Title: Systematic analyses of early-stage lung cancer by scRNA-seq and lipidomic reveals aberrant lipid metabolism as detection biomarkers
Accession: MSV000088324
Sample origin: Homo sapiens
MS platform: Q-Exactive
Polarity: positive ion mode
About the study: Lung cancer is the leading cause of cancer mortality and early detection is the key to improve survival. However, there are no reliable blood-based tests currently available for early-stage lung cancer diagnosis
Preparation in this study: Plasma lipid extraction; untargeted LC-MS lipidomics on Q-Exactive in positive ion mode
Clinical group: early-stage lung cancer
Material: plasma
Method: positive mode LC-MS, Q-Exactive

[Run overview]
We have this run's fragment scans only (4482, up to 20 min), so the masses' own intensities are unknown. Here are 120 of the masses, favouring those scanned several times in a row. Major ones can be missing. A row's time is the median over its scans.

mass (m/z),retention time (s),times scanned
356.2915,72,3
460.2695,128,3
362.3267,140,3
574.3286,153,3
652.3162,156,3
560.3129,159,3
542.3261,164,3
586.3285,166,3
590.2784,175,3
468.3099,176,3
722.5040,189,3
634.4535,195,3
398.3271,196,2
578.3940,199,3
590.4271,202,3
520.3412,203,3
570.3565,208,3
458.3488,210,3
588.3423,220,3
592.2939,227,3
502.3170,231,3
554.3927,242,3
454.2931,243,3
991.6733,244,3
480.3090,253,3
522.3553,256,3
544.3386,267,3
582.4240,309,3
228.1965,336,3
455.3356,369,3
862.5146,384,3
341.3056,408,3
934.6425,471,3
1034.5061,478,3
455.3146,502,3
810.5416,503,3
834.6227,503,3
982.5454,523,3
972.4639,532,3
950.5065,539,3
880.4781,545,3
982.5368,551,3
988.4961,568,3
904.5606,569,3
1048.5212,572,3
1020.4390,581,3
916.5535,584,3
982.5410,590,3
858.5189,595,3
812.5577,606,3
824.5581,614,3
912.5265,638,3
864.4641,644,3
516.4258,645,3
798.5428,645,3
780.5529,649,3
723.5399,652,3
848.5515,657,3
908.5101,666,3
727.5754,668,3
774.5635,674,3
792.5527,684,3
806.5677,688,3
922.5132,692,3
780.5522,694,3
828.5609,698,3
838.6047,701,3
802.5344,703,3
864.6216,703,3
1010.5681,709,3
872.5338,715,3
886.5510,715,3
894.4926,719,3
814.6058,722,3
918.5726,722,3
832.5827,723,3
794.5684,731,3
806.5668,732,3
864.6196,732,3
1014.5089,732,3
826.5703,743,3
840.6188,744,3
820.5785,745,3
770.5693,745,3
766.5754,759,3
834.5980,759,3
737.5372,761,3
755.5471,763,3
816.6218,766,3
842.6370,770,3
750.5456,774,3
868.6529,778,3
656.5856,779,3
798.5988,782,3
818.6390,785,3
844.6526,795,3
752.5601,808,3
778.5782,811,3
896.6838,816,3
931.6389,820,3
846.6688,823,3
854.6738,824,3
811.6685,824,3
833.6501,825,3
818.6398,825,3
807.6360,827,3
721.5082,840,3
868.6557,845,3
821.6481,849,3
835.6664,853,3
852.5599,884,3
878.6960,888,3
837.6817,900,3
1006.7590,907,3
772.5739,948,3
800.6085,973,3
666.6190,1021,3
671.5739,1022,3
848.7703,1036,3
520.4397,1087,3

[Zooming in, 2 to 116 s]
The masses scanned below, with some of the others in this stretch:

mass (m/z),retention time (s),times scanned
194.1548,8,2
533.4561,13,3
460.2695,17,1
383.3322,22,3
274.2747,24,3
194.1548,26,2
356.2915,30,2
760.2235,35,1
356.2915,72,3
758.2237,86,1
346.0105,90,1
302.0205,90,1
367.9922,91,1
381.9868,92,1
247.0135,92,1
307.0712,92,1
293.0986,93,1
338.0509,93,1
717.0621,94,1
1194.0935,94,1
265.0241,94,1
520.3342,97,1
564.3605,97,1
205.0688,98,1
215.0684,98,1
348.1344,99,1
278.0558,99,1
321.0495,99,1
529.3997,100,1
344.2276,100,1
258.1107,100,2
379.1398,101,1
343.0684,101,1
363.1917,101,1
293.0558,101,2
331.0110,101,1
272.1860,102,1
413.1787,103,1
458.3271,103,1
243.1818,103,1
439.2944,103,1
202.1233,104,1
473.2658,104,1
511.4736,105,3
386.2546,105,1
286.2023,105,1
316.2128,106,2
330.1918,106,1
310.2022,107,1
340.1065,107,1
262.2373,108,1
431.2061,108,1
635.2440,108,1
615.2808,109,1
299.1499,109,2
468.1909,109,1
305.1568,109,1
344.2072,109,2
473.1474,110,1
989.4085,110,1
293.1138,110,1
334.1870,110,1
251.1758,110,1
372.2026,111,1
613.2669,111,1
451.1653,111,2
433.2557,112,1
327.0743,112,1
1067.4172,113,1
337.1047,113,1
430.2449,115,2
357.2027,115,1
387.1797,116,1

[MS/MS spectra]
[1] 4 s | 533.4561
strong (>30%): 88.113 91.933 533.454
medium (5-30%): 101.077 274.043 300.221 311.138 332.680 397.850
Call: Ion formula C32H62NaO4+; adduct and structure open. This ion alone may not settle the call.

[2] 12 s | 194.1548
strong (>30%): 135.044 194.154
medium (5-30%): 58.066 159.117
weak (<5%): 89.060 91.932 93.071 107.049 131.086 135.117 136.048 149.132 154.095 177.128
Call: Fragment formulas: 159.117 C12H15+, 58.066 C3H8N+. Ion C12H20NO+, likely [M+H]+ of C12H19NO; structure open.

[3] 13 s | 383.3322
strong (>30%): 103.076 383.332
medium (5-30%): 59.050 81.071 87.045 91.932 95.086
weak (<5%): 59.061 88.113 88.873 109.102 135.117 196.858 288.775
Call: By mass alone: 95.086 C7H11+, 87.045 C4H7O2+, 81.071 C6H9+, 59.061 C2H7N2+, 59.050 C3H7O+. No confident formula. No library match.

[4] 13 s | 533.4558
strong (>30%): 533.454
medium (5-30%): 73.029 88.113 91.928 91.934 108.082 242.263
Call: Ion formula C32H62NaO4+; adduct and structure open. This ion alone may not settle the call.

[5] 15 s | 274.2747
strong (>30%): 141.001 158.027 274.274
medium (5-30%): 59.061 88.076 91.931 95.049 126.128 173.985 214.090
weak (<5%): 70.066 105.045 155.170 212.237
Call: Ion formula C16H36NO2+; adduct and structure open.

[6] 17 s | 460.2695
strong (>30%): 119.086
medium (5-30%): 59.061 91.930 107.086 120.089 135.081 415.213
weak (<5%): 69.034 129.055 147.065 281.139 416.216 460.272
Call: Precursor loses C2H7N to 415.213. By mass alone: 119.086 C9H11+, 107.086 C8H11+, 59.061 C2H7N2+. No confident formula. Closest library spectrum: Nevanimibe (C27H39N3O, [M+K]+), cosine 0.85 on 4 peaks; too weak to name it.

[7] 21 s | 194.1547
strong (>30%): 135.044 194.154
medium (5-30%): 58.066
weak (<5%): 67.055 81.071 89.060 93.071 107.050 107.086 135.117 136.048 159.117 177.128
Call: Peaks explained: 159.117 C12H15+, 135.117 C10H15+, 107.050 C7H7O+, 58.066 C3H8N+. Ion C12H20NO+, likely [M+H]+ of C12H19NO; structure open.

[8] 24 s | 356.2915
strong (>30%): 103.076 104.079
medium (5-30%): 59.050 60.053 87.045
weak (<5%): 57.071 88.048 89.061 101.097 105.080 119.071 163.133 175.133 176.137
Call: By mass alone: 87.045 C4H7O2+, 59.050 C3H7O+. No confident formula. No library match.

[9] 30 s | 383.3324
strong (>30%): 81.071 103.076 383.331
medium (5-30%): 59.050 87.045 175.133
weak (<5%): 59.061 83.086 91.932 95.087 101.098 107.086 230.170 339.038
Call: Tentative composition C27H43O+. This spectrum alone may not be enough to confirm it.

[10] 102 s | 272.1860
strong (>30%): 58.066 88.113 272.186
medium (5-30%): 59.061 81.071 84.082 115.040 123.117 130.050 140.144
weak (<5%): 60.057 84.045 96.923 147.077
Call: Assigned product ions: 123.117 C9H15+, 88.113 C5H14N+, 58.066 C3H8N+. Ion C14H26NO4+, likely [M+H]+ of C14H25NO4; structure open.
Structure candidates for C14H25NO4 [M+H]+, most likely first: CC1(C)CC(OC(=O)CCCC(=O)O)CC(C)(C)N1 (28%); COC(=O)CCC(=O)OC1CC(C)(C)NC(C)(C)C1 (20%); other (52%)

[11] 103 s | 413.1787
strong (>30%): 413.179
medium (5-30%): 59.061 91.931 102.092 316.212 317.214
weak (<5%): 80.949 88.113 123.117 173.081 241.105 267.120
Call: Precursor loses C6H10O4 to 267.120. Ion formula C18H30NaO9+; adduct and structure open. This ion alone may not settle the call.

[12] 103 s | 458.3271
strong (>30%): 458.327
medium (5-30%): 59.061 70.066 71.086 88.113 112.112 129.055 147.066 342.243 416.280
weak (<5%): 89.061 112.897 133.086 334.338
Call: Precursor loses C3H6 to 416.280. By mass alone: 112.112 C7H14N+, 88.113 C5H14N+, 71.086 C5H11+, 70.066 C4H8N+, 59.061 C2H7N2+. No confident formula. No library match.

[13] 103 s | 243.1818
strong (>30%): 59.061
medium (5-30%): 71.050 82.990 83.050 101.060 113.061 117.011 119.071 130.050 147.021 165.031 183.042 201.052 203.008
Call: By mass alone: 59.061 C2H7N2+. No confident formula. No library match.

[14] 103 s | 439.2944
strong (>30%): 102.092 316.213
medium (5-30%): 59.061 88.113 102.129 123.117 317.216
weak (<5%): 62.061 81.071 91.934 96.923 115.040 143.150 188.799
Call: By mass alone: 102.129 C6H16N+, 88.113 C5H14N+, 59.061 C2H7N2+. No confident formula. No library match.

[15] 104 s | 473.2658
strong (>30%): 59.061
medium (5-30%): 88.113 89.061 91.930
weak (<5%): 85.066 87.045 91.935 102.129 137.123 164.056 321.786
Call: By mass alone: 89.061 C4H9O2+, 88.113 C5H14N+, 59.061 C2H7N2+. Candidate ion formulas, none certain: C26H37N2O6+, score 0.19. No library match.

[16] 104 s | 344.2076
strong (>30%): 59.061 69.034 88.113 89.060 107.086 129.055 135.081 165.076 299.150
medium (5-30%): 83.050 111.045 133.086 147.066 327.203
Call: Precursor loses C2H7N to 299.150. By mass alone: 107.086 C8H11+, 89.060 C4H9O2+, 88.113 C5H14N+, 59.061 C2H7N2+. Candidate ion formulas, none certain: C17H30NO6+, score 0.48. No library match.

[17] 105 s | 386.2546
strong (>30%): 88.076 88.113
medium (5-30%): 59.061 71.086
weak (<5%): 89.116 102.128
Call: By mass alone: 88.113 C5H14N+, 88.076 C4H10NO+, 71.086 C5H11+, 59.061 C2H7N2+. Candidate ion formulas, none certain: C21H32N5O2+, score 0.24. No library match.

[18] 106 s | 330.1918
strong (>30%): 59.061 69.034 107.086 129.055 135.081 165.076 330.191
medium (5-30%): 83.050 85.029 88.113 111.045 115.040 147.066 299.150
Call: Precursor loses CH5N to 299.150. Fragment formulas: 165.076 C6H13O5+, 135.081 C9H11O+, 69.034 C4H5O+. Tentative composition C16H28NO6+.

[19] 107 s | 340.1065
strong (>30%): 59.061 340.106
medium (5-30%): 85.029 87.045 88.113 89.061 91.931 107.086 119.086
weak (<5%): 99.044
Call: By mass alone: 89.061 C4H9O2+, 88.113 C5H14N+, 87.045 C4H7O2+, 85.029 C4H5O2+, 59.061 C2H7N2+. No confident formula. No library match.

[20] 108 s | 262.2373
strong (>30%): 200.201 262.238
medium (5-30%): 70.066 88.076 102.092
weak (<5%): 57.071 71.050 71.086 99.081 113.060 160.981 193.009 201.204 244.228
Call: Assigned product ions: 244.228 C14H30NO2+, 200.201 C12H26NO+, 102.092 C5H12NO+, 88.076 C4H10NO+, 70.066 C4H8N+, 57.071 C4H9+. [M+H]+ of C14H31NO3; best candidate, uncertain: 2-[2-(2-hydroxyethoxy)ethyl-octylamino]ethanol, CCCCCCCCN(CCO)CCOCCO. Class: Organonitrogen compounds.
Structure candidates for C14H31NO3 [M+H]+, most likely first: 2-[2-(2-hydroxyethoxy)ethyl-octylamino]ethanol, CCCCCCCCN(CCO)CCOCCO (69%); other (31%)

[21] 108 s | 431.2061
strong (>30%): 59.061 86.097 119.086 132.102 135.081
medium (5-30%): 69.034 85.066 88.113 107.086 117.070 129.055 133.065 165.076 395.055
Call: By mass alone: 119.086 C9H11+, 107.086 C8H11+, 88.113 C5H14N+, 86.097 C5H12N+, 59.061 C2H7N2+. No confident formula. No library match.

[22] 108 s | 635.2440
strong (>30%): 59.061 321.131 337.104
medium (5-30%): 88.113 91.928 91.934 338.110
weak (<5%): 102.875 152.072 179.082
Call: Ion C34H36N4NaO7+, likely [M+Na]+ of C34H36N4O7; structure open. This ion alone may not settle the call.

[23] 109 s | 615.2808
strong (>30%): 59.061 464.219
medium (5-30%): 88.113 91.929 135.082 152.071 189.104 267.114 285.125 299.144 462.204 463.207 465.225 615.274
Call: By mass alone: 88.113 C5H14N+, 59.061 C2H7N2+. No confident formula. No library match.

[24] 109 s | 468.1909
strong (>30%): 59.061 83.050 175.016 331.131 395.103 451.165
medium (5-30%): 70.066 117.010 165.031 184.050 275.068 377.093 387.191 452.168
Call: Precursor loses NH3 to 451.165. By mass alone: 70.066 C4H8N+, 59.061 C2H7N2+. Candidate ion formulas, none certain: C20H30N5O6S+, score 0.22; C23H27ClN7O2+, score 0.15. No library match.

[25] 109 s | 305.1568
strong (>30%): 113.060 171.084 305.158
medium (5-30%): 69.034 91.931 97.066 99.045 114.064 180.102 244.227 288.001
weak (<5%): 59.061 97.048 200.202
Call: [M+Na]+ of C12H26O7, probably Hexaethylene glycol, OCCOCCOCCOCCOCCOCCO. Class: Organooxygen compounds. This ion alone may not settle the call.

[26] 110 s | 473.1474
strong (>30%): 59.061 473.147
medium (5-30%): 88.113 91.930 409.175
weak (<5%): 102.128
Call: By mass alone: 88.113 C5H14N+, 59.061 C2H7N2+. No confident formula. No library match.

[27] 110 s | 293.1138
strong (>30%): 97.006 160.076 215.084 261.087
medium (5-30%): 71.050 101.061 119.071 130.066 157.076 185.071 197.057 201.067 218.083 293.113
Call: Likely calcium adduct ion: CaC11H22N2O3Na+.

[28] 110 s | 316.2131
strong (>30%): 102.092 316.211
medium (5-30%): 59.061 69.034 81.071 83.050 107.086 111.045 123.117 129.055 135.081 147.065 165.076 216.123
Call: Fragments: 135.081 C9H11O+, 102.092 C5H12NO+. Tentative composition C16H30NO5+.
Structure candidates for C16H29NO5 [M+H]+, most likely first: COC(=O)CCC(=O)OCCN1C(C)(C)CC(O)CC1(C)C (26%); other (74%)

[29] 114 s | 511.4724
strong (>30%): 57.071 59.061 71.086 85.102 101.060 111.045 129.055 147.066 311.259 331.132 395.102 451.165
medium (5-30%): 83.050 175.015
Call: Fragment formulas: 85.102 C6H13+, 71.086 C5H11+, 57.071 C4H9+. Tentative composition C32H63O4+.

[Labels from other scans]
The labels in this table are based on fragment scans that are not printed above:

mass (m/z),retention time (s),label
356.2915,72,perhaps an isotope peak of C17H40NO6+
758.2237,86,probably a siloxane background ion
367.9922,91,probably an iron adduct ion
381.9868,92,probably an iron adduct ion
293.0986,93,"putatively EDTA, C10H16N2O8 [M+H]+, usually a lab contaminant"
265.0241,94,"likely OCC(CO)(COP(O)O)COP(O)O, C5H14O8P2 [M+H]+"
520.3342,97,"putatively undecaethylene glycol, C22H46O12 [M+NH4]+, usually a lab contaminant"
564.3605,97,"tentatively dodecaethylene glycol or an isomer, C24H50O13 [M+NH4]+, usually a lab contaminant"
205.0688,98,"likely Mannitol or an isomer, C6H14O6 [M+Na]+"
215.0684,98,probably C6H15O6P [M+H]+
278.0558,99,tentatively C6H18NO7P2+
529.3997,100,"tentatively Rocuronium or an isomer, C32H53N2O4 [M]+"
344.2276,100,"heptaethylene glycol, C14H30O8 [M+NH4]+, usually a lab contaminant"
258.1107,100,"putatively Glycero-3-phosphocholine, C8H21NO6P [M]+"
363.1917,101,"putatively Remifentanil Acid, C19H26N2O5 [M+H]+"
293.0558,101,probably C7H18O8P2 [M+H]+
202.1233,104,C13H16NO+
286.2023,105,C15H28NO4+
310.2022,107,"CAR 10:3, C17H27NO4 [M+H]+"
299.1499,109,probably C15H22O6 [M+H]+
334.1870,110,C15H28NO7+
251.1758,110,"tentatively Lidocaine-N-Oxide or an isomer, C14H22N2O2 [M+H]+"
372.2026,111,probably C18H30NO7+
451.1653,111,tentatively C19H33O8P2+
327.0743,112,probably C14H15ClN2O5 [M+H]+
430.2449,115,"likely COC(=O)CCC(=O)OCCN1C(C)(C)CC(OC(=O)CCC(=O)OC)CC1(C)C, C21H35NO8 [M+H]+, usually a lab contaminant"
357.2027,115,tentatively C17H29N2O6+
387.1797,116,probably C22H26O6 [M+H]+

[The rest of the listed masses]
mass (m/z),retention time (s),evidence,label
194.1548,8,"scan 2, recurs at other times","probably C12H19NO [M+H]+ (perhaps background, or a peak's tail)"
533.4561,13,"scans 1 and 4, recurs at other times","probably C32H62NaO4+ (perhaps background, or a peak's tail)"
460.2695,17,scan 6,no label
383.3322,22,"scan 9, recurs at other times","tentatively C27H43O+ (perhaps background, or a peak's tail)"
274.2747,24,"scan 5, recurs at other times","probably C16H36NO2+ (perhaps background, or a peak's tail)"
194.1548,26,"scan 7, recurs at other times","probably C12H19NO [M+H]+ (perhaps background, or a peak's tail)"
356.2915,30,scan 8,no label
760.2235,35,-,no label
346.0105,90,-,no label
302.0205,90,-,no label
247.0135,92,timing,probably [M+H-H2O]+ of the molecule that gives 265.0241 (likely OCC(CO)(COP(O)O)COP(O)O)
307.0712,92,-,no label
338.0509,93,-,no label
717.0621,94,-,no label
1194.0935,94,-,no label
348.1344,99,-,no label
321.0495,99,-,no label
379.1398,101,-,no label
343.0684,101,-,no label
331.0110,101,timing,probably [M+K]+ of the molecule that gives 293.0558 (C7H18O8P2)
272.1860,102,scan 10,probably C14H25NO4 [M+H]+
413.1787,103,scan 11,probably C18H30NaO9+
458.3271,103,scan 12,no label
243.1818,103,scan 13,no label
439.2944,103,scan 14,no label
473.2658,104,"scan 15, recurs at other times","no label (perhaps background, or a peak's tail)"
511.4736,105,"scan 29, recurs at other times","tentatively C32H63O4+ (perhaps background, or a peak's tail)"
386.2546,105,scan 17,no label
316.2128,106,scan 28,tentatively C16H30NO5+
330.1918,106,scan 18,tentatively C16H28NO6+
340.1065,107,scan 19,no label
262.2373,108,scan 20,"tentatively 2-[2-(2-hydroxyethoxy)ethyl-octylamino]ethanol, C14H31NO3 [M+H]+, usually a lab contaminant"
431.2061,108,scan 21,no label
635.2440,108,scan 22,probably C34H36N4O7 [M+Na]+
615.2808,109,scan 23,no label
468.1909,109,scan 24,no label
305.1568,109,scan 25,"likely Hexaethylene glycol, C12H26O7 [M+Na]+, usually a lab contaminant"
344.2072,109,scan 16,no label
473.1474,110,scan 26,no label
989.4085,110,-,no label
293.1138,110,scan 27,probably a calcium adduct ion
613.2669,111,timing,probably [M+H]+ of the molecule that gives 635.2440 (C34H36N4O7)
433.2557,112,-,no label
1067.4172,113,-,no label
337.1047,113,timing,probably [M+K]+ of the molecule that gives 299.1499 (C15H22O6)

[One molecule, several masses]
- At 94 s, 2 masses probably come from one molecule, likely OCC(CO)(COP(O)O)COP(O)O (C5H14O8P2): 265.0241 [M+H]+ and 247.0135 [M+H-H2O]+.
- At 101 s, 2 masses probably come from one molecule, C7H18O8P2: 293.0558 [M+H]+ and 331.0110 [M+K]+.
- At 108 s, 2 masses probably come from one molecule, C34H36N4O7: 635.2440 [M+Na]+ and 613.2669 [M+H]+.
- At 109 s, 2 masses probably come from one molecule, C15H22O6: 299.1499 [M+H]+ and 337.1047 [M+K]+.